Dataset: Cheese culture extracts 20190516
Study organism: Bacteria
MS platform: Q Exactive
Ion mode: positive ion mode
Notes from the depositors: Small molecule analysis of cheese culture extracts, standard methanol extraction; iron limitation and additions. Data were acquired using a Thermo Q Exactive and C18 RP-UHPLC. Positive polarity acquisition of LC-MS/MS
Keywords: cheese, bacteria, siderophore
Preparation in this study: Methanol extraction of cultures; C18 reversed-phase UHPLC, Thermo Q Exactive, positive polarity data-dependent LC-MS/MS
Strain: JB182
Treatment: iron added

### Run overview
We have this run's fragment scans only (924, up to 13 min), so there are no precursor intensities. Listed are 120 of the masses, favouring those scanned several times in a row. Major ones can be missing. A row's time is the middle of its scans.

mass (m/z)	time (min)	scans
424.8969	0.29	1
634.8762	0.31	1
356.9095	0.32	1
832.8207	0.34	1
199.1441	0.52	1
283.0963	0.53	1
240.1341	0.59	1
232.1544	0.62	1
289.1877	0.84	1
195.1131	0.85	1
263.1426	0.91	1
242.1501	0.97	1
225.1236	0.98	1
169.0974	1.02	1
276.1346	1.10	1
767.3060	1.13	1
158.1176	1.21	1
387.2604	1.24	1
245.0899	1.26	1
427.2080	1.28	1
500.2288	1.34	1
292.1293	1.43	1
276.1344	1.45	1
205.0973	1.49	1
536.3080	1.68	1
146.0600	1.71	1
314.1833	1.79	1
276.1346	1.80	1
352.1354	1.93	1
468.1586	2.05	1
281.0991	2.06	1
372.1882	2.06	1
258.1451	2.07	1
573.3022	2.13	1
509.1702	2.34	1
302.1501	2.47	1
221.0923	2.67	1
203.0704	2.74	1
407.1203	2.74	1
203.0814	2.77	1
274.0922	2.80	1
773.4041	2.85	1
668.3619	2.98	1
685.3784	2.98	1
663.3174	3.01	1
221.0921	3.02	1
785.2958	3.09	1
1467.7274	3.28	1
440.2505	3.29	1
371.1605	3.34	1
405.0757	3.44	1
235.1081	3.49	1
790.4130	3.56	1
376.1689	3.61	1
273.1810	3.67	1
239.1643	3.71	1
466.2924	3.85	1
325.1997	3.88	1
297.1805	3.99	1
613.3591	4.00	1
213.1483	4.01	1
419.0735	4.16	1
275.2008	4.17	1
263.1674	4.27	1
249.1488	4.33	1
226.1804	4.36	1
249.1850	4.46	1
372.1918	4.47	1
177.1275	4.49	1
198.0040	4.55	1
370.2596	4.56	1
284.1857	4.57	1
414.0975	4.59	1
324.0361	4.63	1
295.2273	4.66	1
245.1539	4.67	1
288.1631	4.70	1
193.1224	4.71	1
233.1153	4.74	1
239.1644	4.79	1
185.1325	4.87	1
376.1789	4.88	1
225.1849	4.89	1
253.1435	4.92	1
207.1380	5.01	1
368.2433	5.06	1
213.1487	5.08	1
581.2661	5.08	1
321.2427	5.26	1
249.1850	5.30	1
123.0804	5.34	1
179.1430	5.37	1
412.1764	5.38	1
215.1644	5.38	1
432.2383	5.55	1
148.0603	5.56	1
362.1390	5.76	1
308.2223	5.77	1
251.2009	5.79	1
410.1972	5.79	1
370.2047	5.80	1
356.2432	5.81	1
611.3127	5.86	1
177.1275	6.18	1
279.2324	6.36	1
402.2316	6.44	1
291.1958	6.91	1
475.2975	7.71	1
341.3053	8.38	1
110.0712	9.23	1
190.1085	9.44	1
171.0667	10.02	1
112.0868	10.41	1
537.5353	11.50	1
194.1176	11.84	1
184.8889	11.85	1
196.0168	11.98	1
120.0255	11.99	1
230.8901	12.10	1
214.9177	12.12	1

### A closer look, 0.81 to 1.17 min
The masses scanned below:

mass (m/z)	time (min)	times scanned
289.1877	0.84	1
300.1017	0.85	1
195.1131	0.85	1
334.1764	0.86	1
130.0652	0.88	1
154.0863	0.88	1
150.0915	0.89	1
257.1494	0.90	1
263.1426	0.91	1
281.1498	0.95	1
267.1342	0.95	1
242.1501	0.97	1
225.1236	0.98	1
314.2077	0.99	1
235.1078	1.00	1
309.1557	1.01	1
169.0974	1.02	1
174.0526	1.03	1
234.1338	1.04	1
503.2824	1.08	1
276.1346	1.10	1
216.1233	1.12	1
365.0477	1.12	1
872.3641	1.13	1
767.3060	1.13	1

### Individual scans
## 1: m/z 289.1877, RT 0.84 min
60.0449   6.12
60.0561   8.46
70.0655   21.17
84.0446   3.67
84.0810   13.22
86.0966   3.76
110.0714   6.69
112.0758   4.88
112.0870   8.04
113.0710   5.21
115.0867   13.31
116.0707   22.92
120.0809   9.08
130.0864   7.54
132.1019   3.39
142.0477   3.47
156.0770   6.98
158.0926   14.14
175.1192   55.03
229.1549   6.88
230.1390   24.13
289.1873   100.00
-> Likely formula C12H24N4O4 ([M+H]+, ion C12H25N4O4+). Confidence 0.95. Class: Carboxylic acids and derivatives.
Peak formulas, by exact mass:
60.0449: C2H6NO+
70.0655: C4H8N+
84.0446: C4H6NO+
84.0810: C5H10N+
86.0966: C5H12N+
110.0714: C5H8N3+
112.0758: C6H10NO+
112.0870: C5H10N3+
113.0710: C5H9N2O+
115.0867: C5H11N2O+
116.0707: C5H10NO2+
120.0809: C8H10N+
130.0864: C6H12NO2+
132.1019: C6H14NO2+
156.0770: C6H10N3O2+
158.0926: C6H12N3O2+
175.1192: C6H15N4O2+
229.1549: C11H21N2O3+ (CH4N2O lost)
230.1390: C11H20NO4+ (CH5N3 lost)
289.1873: C12H25N4O4+ precursor

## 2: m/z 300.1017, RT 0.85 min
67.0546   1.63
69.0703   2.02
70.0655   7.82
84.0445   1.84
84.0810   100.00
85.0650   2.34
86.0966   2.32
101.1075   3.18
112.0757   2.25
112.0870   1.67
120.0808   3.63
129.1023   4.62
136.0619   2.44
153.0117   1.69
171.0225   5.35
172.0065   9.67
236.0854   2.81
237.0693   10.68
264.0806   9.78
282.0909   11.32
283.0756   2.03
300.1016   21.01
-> Likely formula C12H17N3O4S ([M+H]+, ion C12H18N3O4S+). Confidence 0.95. Class: Carboxylic acids and derivatives.
Possible structures for C12H17N3O4S [M+H]+ (probability):
CC(=O)c1nc(C(=O)NC(CCCCN)C(=O)O)cs1 (in silico) 0.14
none of these 0.86
Peak formulas, by exact mass:
70.0655: C4H8N+
84.0810: C5H10N+
129.1023: C6H13N2O+
171.0225: C6H7N2O2S+
172.0065: C6H6NO3S+
237.0693: C11H13N2O2S+ (CH5NO2 lost)
264.0806: C12H14N3O2S+ (2 H2O lost)
282.0909: C12H16N3O3S+ (H2O lost)
300.1016: C12H18N3O4S+ precursor

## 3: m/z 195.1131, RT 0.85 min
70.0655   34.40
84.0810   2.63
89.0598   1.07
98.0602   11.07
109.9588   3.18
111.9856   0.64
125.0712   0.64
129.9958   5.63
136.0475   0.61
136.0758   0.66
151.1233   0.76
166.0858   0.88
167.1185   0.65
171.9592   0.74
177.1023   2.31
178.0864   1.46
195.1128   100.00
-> Tentatively O=C1C2CCCN2C(=O)C2CCCN12 or a related isomer (C10H14N2O2, [M+H]+). Confidence 0.50.
Peak formulas, by exact mass:
70.0655: C4H8N+
84.0810: C5H10N+
98.0602: C5H8NO+ (C5H7NO lost)
177.1023: C10H13N2O+ (H2O lost)
178.0864: C10H12NO2+ (NH3 lost)
195.1128: C10H15N2O2+ precursor

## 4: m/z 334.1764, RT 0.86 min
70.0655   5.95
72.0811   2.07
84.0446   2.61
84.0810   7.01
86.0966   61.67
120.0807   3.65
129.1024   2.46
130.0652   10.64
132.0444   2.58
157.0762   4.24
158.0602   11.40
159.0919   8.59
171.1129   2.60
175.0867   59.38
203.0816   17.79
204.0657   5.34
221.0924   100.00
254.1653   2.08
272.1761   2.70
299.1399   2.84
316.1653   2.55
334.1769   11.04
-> Likely formula C17H23N3O4 ([M+H]+, ion C17H24N3O4+). Confidence 0.96.
Possible structures for C17H23N3O4 [M+H]+ (probability):
CC(C)CC(N)C(=O)NC(CC1C(=O)Nc2ccccc21)C(=O)O (in silico) 0.11
none of these 0.89
Peak formulas, by exact mass:
70.0655: C4H8N+
84.0810: C5H10N+
86.0966: C5H12N+
130.0652: C9H8N+
157.0762: C10H9N2+
158.0602: C10H8NO+
159.0919: C10H11N2+
175.0867: C10H11N2O+
203.0816: C11H11N2O2+
204.0657: C11H10NO3+
221.0924: C11H13N2O3+
334.1769: C17H24N3O4+ precursor

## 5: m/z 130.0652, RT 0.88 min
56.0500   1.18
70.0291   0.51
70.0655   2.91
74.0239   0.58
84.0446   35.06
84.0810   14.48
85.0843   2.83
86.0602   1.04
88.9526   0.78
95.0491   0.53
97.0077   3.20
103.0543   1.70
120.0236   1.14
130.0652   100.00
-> Ion formula probably C9H8N+.

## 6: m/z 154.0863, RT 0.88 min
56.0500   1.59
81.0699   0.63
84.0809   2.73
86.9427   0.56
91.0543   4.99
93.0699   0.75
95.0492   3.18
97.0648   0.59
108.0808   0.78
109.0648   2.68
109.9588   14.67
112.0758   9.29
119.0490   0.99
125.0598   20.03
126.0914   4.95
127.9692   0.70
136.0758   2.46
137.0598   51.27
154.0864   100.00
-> Ion formula C8H12NO2+; adduct and structure open. Confidence 1.00.
Peak formulas, by exact mass:
84.0809: C5H10N+ (C3H2O2 lost)
91.0543: C7H7+ (CH5NO2 lost)
95.0492: C6H7O+ (C2H5NO lost)
109.0648: C7H9O+ (CH3NO lost)
112.0758: C6H10NO+ (C2H2O lost)
125.0598: C7H9O2+ (CH3N lost)
126.0914: C7H12NO+ (CO lost)
136.0758: C8H10NO+ (H2O lost)
137.0598: C8H9O2+ (NH3 lost)
154.0864: C8H12NO2+ precursor

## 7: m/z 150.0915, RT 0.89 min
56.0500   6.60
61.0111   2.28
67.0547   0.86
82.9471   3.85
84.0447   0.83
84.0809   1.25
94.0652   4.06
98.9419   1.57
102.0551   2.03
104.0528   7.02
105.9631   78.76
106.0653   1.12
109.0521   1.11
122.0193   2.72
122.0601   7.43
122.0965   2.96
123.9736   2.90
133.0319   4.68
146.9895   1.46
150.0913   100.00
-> Ion formula probably C9H12NO+.

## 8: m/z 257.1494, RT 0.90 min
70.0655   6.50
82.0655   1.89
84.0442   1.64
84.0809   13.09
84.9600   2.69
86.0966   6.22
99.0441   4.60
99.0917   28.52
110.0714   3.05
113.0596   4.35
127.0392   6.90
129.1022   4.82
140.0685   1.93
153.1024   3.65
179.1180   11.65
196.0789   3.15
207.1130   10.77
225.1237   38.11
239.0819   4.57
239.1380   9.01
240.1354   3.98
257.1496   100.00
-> Ion formula C12H21N2O4+; adduct and structure open. Confidence 0.99.
Peak formulas, by exact mass:
70.0655: C4H8N+
82.0655: C5H8N+
84.0442: C4H6NO+
84.0809: C5H10N+
86.0966: C5H12N+
99.0441: C5H7O2+
99.0917: C5H11N2+
113.0596: C6H9O2+
127.0392: C6H7O3+
129.1022: C6H13N2O+
153.1024: C8H13N2O+
179.1180: C10H15N2O+ (C2H6O3 lost)
207.1130: C11H15N2O2+
225.1237: C11H17N2O3+ (CH4O lost)
257.1496: C12H21N2O4+ precursor

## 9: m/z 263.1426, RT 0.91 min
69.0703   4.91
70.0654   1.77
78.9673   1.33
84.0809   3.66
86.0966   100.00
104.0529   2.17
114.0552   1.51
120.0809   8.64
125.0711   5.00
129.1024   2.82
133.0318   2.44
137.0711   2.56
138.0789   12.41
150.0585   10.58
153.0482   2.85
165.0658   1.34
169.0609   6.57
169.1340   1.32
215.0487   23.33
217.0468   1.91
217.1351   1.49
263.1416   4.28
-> Ion formula probably C11H23N2O3S+. This spectrum alone may not be enough to confirm it. Confidence 0.78.
Peak formulas, by exact mass:
69.0703: C5H9+
86.0966: C5H12N+
120.0809: C8H10N+
125.0711: C6H9N2O+
138.0789: C7H10N2O+•
150.0585: C5H12NO2S+
263.1416: C11H23N2O3S+ precursor

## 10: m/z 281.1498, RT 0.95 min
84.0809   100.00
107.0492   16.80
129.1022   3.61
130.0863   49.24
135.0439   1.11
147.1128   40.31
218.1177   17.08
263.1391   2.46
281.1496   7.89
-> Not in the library, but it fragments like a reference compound (NCCCCC(NC(=O)Cc1ccccc1)C(=O)O) offset by +15.9949 = +O. Formula C14H20N2O4, [M+H]+. Most simply an extra oxygen (hydroxylated or oxidized form), position undetermined. The scaffold is a hypothesis.
Peak formulas, by exact mass:
84.0809: C5H10N+
107.0492: C7H7O+
129.1022: C6H13N2O+
130.0863: C6H12NO2+
147.1128: C6H15N2O2+
218.1177: C13H16NO2+ (CH5NO2 lost)
263.1391: C14H19N2O3+ (H2O lost)
281.1496: C14H21N2O4+ precursor

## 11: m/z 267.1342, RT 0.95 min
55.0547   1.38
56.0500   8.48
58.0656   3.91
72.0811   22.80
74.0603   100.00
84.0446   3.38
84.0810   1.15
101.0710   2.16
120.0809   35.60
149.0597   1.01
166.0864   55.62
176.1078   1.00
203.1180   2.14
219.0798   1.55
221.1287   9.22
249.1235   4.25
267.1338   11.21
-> [M+H]+ of H-Thr-Phe-OH (C13H18N2O4); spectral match. CC(O)C(N)C(=O)NC(Cc1ccccc1)C(=O)O.
Peak formulas, by exact mass:
56.0500: C3H6N+
58.0656: C3H8N+
72.0811: C4H10N+
74.0603: C3H8NO+
84.0446: C4H6NO+
84.0810: C5H10N+
101.0710: C4H9N2O+
120.0809: C8H10N+ phenylalanine immonium
149.0597: C9H9O2+ (*C(Cc1ccccc1)C(=O)O)
166.0864: C9H12NO2+ (*NC(Cc1ccccc1)C(=O)O)
176.1078: C11H14NO+ (C2H5NO3 lost)
203.1180: C12H15N2O+ (CH2O2 + H2O lost)
221.1287: C12H17N2O2+ (CH2O2 lost)
249.1235: C13H17N2O3+ (H2O lost)
267.1338: C13H19N2O4+ precursor

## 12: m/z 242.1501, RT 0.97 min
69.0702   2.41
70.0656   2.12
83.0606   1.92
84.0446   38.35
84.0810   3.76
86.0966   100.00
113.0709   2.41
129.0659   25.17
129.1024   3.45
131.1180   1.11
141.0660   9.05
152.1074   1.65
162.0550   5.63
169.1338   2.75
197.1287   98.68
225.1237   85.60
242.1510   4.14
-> Tentatively CC(C)CC1NC(=O)C(CCC(N)=O)NC1=O or a related isomer (C11H19N3O3, [M+H]+). Confidence 0.64.
Peak formulas, by exact mass:
84.0446: C4H6NO+
86.0966: C5H12N+
129.0659: C5H9N2O2+
141.0660: C6H9N2O2+
197.1287: C10H17N2O2+ (CH3NO lost)
225.1237: C11H17N2O3+ (NH3 lost)
242.1510: C11H20N3O3+ precursor

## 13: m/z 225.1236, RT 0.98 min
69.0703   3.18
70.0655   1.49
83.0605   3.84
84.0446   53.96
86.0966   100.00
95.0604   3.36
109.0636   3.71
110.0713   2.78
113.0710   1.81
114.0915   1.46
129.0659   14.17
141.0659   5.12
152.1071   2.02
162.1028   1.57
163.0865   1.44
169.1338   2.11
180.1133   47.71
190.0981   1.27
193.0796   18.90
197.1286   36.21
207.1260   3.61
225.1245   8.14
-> Elutes with scan 12, and together they fit one molecule, C11H19N3O3, as [M+H]+ there and [M+H-NH3]+ here. That would make the ion C11H17N2O3+.
Possible structures (probability):
Pyroglutamylleucine, CC(C)CC(NC(=O)C1CCC(=O)N1)C(=O)O as [M+H-H2O]+ 0.14
CC(C)CC1NC(=O)C(CCC(=O)O)NC1=O as [M+H-H2O]+ 0.13
CC(C)CC1NC(=O)C2CC(=O)CN2C1=O as [M+H]+ (in silico) 0.03
none of these 0.70
Peak formulas, by exact mass:
84.0446: C4H6NO+
86.0966: C5H12N+
129.0659: C5H9N2O2+ (C6H8O lost)
141.0659: C6H9N2O2+ (C5H8O lost)
197.1286: C10H17N2O2+ (CO lost)
225.1245: C11H17N2O3+ precursor

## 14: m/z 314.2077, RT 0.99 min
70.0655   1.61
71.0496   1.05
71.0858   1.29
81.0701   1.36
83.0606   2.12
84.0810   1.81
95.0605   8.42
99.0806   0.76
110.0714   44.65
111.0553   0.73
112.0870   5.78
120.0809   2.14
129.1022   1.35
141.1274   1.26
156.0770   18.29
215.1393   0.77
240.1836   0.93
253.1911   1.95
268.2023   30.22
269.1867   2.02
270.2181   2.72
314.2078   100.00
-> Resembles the [M+H]+ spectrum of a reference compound (CCCCCCCCC(=O)NC(Cc1c[nH]cn1)C(=O)O, m/z 296.1969); the precursor differs by +H2O. That gives C15H28N3O4+. Suggests water added: a hydrated form, or a less dehydrated ion of the same compound.
Peak formulas, by exact mass:
70.0655: C4H8N+
71.0496: C4H7O+
81.0701: C6H9+
83.0606: C4H7N2+
84.0810: C5H10N+
95.0605: C5H7N2+
99.0806: C6H11O+
110.0714: C5H8N3+
111.0553: C5H7N2O+
112.0870: C5H10N3+
120.0809: C8H10N+
129.1022: C6H13N2O+
141.1274: C9H17O+
156.0770: C6H10N3O2+
253.1911: C14H25N2O2+ (CH3NO2 lost)
268.2023: C14H26N3O2+ (CH2O2 lost)
269.1867: C14H25N2O3+ (CH3NO lost)
270.2181: C14H28N3O2+ (CO2 lost)
314.2078: C15H28N3O4+ precursor

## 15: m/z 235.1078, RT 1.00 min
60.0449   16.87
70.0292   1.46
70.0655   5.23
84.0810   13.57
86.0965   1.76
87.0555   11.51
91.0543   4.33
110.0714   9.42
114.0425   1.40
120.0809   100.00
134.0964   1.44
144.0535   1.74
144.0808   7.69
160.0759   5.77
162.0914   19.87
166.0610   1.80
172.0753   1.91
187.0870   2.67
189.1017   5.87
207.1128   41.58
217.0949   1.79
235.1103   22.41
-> Tentatively CYCLO(-PHE-SER), O=C1NC(Cc2ccccc2)C(=O)NC1CO or a related isomer (C12H14N2O3, [M+H]+). Confidence 0.62.
Peak formulas, by exact mass:
60.0449: C2H6NO+
70.0655: C4H8N+
84.0810: C5H10N+
87.0555: C3H7N2O+
91.0543: C7H7+
120.0809: C8H10N+
144.0808: C10H10N+ (C2H5NO3 lost)
160.0759: C10H10NO+ (C2H5NO2 lost)
162.0914: C10H12NO+ (C2H3NO2 lost)
189.1017: C11H13N2O+ (CH2O2 lost)
207.1128: C11H15N2O2+ (CO lost)
235.1103: C12H15N2O3+ precursor

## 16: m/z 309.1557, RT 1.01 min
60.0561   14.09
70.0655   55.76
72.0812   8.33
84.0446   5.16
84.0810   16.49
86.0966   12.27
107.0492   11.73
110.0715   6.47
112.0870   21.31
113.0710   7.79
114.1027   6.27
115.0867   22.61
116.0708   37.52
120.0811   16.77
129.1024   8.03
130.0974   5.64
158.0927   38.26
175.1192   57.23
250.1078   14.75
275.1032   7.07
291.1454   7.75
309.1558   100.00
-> Level 3: related to the [M+H]+ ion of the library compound, NC(=NCCCC(N)C(=O)O)NC(=O)Cc1ccccc1, with +O (+15.9949 Da). Ion C14H21N4O4+, neutral C14H20N4O4. The formula is firmer than the structure.
Peak formulas, by exact mass:
70.0655: C4H8N+
72.0812: C4H10N+
107.0492: C7H7O+
112.0870: C5H10N3+
113.0710: C5H9N2O+
114.1027: C5H12N3+
115.0867: C5H11N2O+
116.0708: C5H10NO2+
120.0811: C8H10N+
130.0974: C5H12N3O+
158.0927: C6H12N3O2+
175.1192: C6H15N4O2+
250.1078: C13H16NO4+ (CH5N3 lost)
291.1454: C14H19N4O3+ (H2O lost)
309.1558: C14H21N4O4+ precursor

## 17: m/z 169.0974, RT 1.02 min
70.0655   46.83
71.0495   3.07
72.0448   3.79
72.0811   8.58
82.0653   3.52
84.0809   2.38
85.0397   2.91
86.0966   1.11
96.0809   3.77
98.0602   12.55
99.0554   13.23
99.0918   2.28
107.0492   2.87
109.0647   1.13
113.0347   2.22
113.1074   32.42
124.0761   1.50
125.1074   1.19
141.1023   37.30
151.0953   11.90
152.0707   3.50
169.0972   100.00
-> Ion formula C8H13N2O2+; adduct and structure open. Confidence 1.00.
Possible structures for C8H12N2O2 [M+H]+ (probability):
Cyclo-(dehydroAla-l-Val), C=C1NC(=O)C(C(C)C)NC1=O 0.35
3-(2-methylpropylidene)piperazine-2,5-dione, CC(C)C=C1NC(=O)CNC1=O 0.05
Cyclo(-Ala-Pro), CC1N=C(O)C2CCCN2C1=O 0.03
none of these 0.57
Peak formulas, by exact mass:
70.0655: C4H8N+ (C4H5NO2 lost)
71.0495: C4H7O+ (C4H6N2O lost)
72.0448: C3H6NO+ (C5H7NO lost)
72.0811: C4H10N+ (C4H3NO2 lost)
82.0653: C5H8N+ (C3H5NO2 lost)
84.0809: C5H10N+ (C3H3NO2 lost)
85.0397: C3H5N2O+ (C5H8O lost)
96.0809: C6H10N+ (C2H3NO2 lost)
98.0602: C5H8NO+ (C3H5NO lost)
99.0554: C4H7N2O+ (C4H6O lost)
99.0918: C5H11N2+ (C3H2O2 lost)
107.0492: C7H7O+ (CH6N2O lost)
113.0347: C4H5N2O2+ (C4H8 lost)
113.1074: C6H13N2+ (C2O2 lost)
141.1023: C7H13N2O+ (CO lost)
152.0707: C8H10NO2+ (NH3 lost)
169.0972: C8H13N2O2+ precursor

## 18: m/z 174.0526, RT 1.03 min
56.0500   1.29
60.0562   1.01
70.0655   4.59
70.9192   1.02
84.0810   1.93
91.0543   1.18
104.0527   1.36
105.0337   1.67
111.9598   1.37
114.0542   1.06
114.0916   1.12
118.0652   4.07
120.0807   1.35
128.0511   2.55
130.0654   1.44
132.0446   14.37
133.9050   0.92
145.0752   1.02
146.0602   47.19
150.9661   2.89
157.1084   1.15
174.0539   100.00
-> Ion formula C8H9NNaO2+; adduct and structure open. This ion alone may not settle the call.

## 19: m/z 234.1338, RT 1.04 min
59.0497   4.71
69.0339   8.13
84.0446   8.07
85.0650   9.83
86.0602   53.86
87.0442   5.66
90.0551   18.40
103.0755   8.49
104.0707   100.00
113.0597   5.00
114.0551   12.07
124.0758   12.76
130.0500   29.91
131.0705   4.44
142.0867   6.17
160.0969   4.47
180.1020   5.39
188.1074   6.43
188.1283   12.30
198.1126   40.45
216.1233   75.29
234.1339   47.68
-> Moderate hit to Hopantenic acid, CC(C)(CO)C(O)C(=O)NCCCC(=O)O; C10H19NO5 as [M+H]+. The formula is firmer than the structure.
Peak formulas, by exact mass:
59.0497: C3H7O+
69.0339: C4H5O+
84.0446: C4H6NO+
85.0650: C5H9O+
86.0602: C4H8NO+
87.0442: C4H7O2+
103.0755: C5H11O2+
104.0707: C4H10NO2+
113.0597: C6H9O2+
130.0500: C5H8NO3+
131.0705: C6H11O3+
180.1020: C10H14NO2+ (3 H2O lost)
198.1126: C10H16NO3+ (2 H2O lost)
216.1233: C10H18NO4+ (H2O lost)
234.1339: C10H20NO5+ precursor

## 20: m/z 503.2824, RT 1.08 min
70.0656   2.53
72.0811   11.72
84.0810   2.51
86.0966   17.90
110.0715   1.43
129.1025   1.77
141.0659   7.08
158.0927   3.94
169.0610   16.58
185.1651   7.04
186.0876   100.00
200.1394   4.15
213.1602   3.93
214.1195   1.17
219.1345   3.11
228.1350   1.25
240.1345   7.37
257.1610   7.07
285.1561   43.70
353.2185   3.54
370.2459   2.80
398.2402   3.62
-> Likely formula C21H38N6O8 ([M+H]+, ion C21H39N6O8+). Confidence 0.99.
Peak formulas, by exact mass:
72.0811: C4H10N+
86.0966: C5H12N+
141.0659: C6H9N2O2+
169.0610: C7H9N2O3+
185.1651: C10H21N2O+
186.0876: C7H12N3O3+
200.1394: C9H18N3O2+
240.1345: C11H18N3O3+
257.1610: C11H21N4O3+
285.1561: C12H21N4O4+

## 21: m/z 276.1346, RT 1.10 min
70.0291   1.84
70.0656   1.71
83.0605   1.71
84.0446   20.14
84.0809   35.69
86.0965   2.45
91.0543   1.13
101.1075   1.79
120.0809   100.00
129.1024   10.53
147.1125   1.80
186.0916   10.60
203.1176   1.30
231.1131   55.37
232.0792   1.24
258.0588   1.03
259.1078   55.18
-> Ion formula C14H18N3O3+; adduct and structure open. Confidence 1.00.
Peak formulas, by exact mass:
84.0446: C4H6NO+
84.0809: C5H10N+
120.0809: C8H10N+
129.1024: C6H13N2O+
186.0916: C12H12NO+ (C2H6N2O2 lost)
231.1131: C13H15N2O2+ (CH3NO lost)
259.1078: C14H15N2O3+ (NH3 lost)

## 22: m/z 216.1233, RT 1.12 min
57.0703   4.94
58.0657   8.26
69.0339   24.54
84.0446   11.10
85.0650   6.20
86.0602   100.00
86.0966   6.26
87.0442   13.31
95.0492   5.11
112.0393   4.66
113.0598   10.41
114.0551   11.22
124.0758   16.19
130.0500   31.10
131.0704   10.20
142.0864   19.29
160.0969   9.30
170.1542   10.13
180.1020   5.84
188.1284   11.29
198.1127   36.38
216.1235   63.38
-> Appears at about the same time as scan 19, and together they fit one molecule, C10H19NO5, as [M+H]+ there and [M+H-H2O]+ here. So this ion is probably C10H18NO4+.
Peak formulas, by exact mass:
57.0703: C4H9+
58.0657: C3H8N+
69.0339: C4H5O+
84.0446: C4H6NO+
85.0650: C5H9O+
86.0602: C4H8NO+
86.0966: C5H12N+
87.0442: C4H7O2+
95.0492: C6H7O+
112.0393: C5H6NO2+
113.0598: C6H9O2+
114.0551: C5H8NO2+
124.0758: C7H10NO+ (C3H8O3 lost)
130.0500: C5H8NO3+ (C5H10O lost)
131.0704: C6H11O3+ (C4H7NO lost)
142.0864: C7H12NO2+ (C3H6O2 lost)
160.0969: C7H14NO3+ (C3H4O lost)
180.1020: C10H14NO2+ (2 H2O lost)
188.1284: C9H18NO3+ (CO lost)
198.1127: C10H16NO3+ (H2O lost)
216.1235: C10H18NO4+ precursor

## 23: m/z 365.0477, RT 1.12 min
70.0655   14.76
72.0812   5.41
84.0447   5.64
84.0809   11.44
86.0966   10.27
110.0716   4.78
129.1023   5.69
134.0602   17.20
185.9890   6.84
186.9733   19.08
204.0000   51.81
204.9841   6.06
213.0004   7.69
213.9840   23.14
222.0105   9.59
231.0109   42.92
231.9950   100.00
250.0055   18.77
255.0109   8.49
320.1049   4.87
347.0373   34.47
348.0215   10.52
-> Formula candidates: C12H17N2O7S2+, score 0.75. The first would be C12H16N2O7S2 as [M+H]+. If C12H17N2O7S2+: fragment formulas: 348.0215 C12H14NO7S2+, 347.0373 C12H15N2O6S2+, 255.0109 C6H11N2O5S2+, 250.0055 C4H12NO7S2+, 231.9950 C4H10NO6S2+, 231.0109 C4H11N2O5S2+, 213.9840 C4H8NO5S2+, 213.0004 C4H9N2O4S2+, 204.9841 C3H9O6S2+, 204.0000 C3H10NO5S2+, 186.9733 C3H7O5S2+, 185.9890 C3H8NO4S2+, 134.0602 C8H8NO+, 129.1023 C6H13N2O+, 86.0966 C5H12N+, 84.0809 C5H10N+, 84.0447 C4H6NO+, 72.0812 C4H10N+, 70.0655 C4H8N+. Mass differences fit NH3 to 348.0215, H2O to 347.0373.

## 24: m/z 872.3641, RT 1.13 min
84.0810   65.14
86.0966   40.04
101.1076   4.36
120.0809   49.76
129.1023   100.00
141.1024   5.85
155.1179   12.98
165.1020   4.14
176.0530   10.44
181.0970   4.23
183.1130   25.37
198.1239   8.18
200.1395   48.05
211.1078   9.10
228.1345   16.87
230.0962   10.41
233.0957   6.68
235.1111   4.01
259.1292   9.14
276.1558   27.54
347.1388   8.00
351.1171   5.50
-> Fragments with one fitting formula: 155.1179 C8H15N2O+, 141.1024 C7H13N2O+, 129.1023 C6H13N2O+, 120.0809 C8H10N+, 86.0966 C5H12N+, 84.0810 C5H10N+.

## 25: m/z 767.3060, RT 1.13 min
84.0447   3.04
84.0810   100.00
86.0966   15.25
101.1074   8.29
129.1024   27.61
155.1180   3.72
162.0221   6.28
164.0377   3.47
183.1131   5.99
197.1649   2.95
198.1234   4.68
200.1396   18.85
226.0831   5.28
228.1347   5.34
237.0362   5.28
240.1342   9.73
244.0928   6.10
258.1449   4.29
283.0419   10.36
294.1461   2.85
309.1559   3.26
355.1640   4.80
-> Fragments with one fitting formula: 129.1024 C6H13N2O+, 101.1074 C5H13N2+, 86.0966 C5H12N+, 84.0810 C5H10N+.

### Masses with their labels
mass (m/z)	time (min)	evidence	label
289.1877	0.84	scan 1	probably C12H24N4O4 [M+H]+
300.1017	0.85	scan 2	probably C12H17N3O4S [M+H]+
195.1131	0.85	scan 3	tentatively O=C1C2CCCN2C(=O)C2CCCN12 or an isomer, C10H14N2O2 [M+H]+
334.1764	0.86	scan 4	probably C17H23N3O4 [M+H]+
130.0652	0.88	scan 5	tentatively C9H8N+
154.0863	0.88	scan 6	C8H12NO2+
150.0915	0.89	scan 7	tentatively C9H12NO+
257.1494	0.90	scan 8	C12H21N2O4+
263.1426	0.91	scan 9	tentatively C11H23N2O3S+
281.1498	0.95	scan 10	probably C14H20N2O4 [M+H]+
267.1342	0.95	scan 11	putatively H-Thr-Phe-OH, C13H18N2O4 [M+H]+
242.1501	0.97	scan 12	tentatively CC(C)CC1NC(=O)C(CCC(N)=O)NC1=O or an isomer, C11H19N3O3 [M+H]+
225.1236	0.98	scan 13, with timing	probably [M+H-NH3]+ of the molecule that gives 242.1501 (tentatively CC(C)CC1NC(=O)C(CCC(N)=O)NC1=O or an isomer)
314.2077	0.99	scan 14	C15H28N3O4+
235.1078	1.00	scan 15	tentatively CYCLO(-PHE-SER) or an isomer, C12H14N2O3 [M+H]+
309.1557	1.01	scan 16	probably C14H20N4O4 [M+H]+
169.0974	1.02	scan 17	C8H13N2O2+
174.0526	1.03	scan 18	probably C8H9NNaO2+
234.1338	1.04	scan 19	tentatively Hopantenic acid or an isomer, C10H19NO5 [M+H]+
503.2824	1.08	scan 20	probably C21H38N6O8 [M+H]+
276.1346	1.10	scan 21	C14H18N3O3+
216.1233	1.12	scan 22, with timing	probably [M+H-H2O]+ of the molecule that gives 234.1338 (tentatively Hopantenic acid or an isomer)
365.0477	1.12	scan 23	not assigned
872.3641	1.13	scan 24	not assigned
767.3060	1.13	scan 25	not assigned

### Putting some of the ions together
- At 0.97 min, 2 masses probably come from one molecule, tentatively CC(C)CC1NC(=O)C(CCC(N)=O)NC1=O or an isomer (C11H19N3O3): 242.1501 [M+H]+ and 225.1236 [M+H-NH3]+.
- At 1.04 min, 2 masses probably come from one molecule, tentatively Hopantenic acid or an isomer (C10H19NO5): 234.1338 [M+H]+ and 216.1233 [M+H-H2O]+.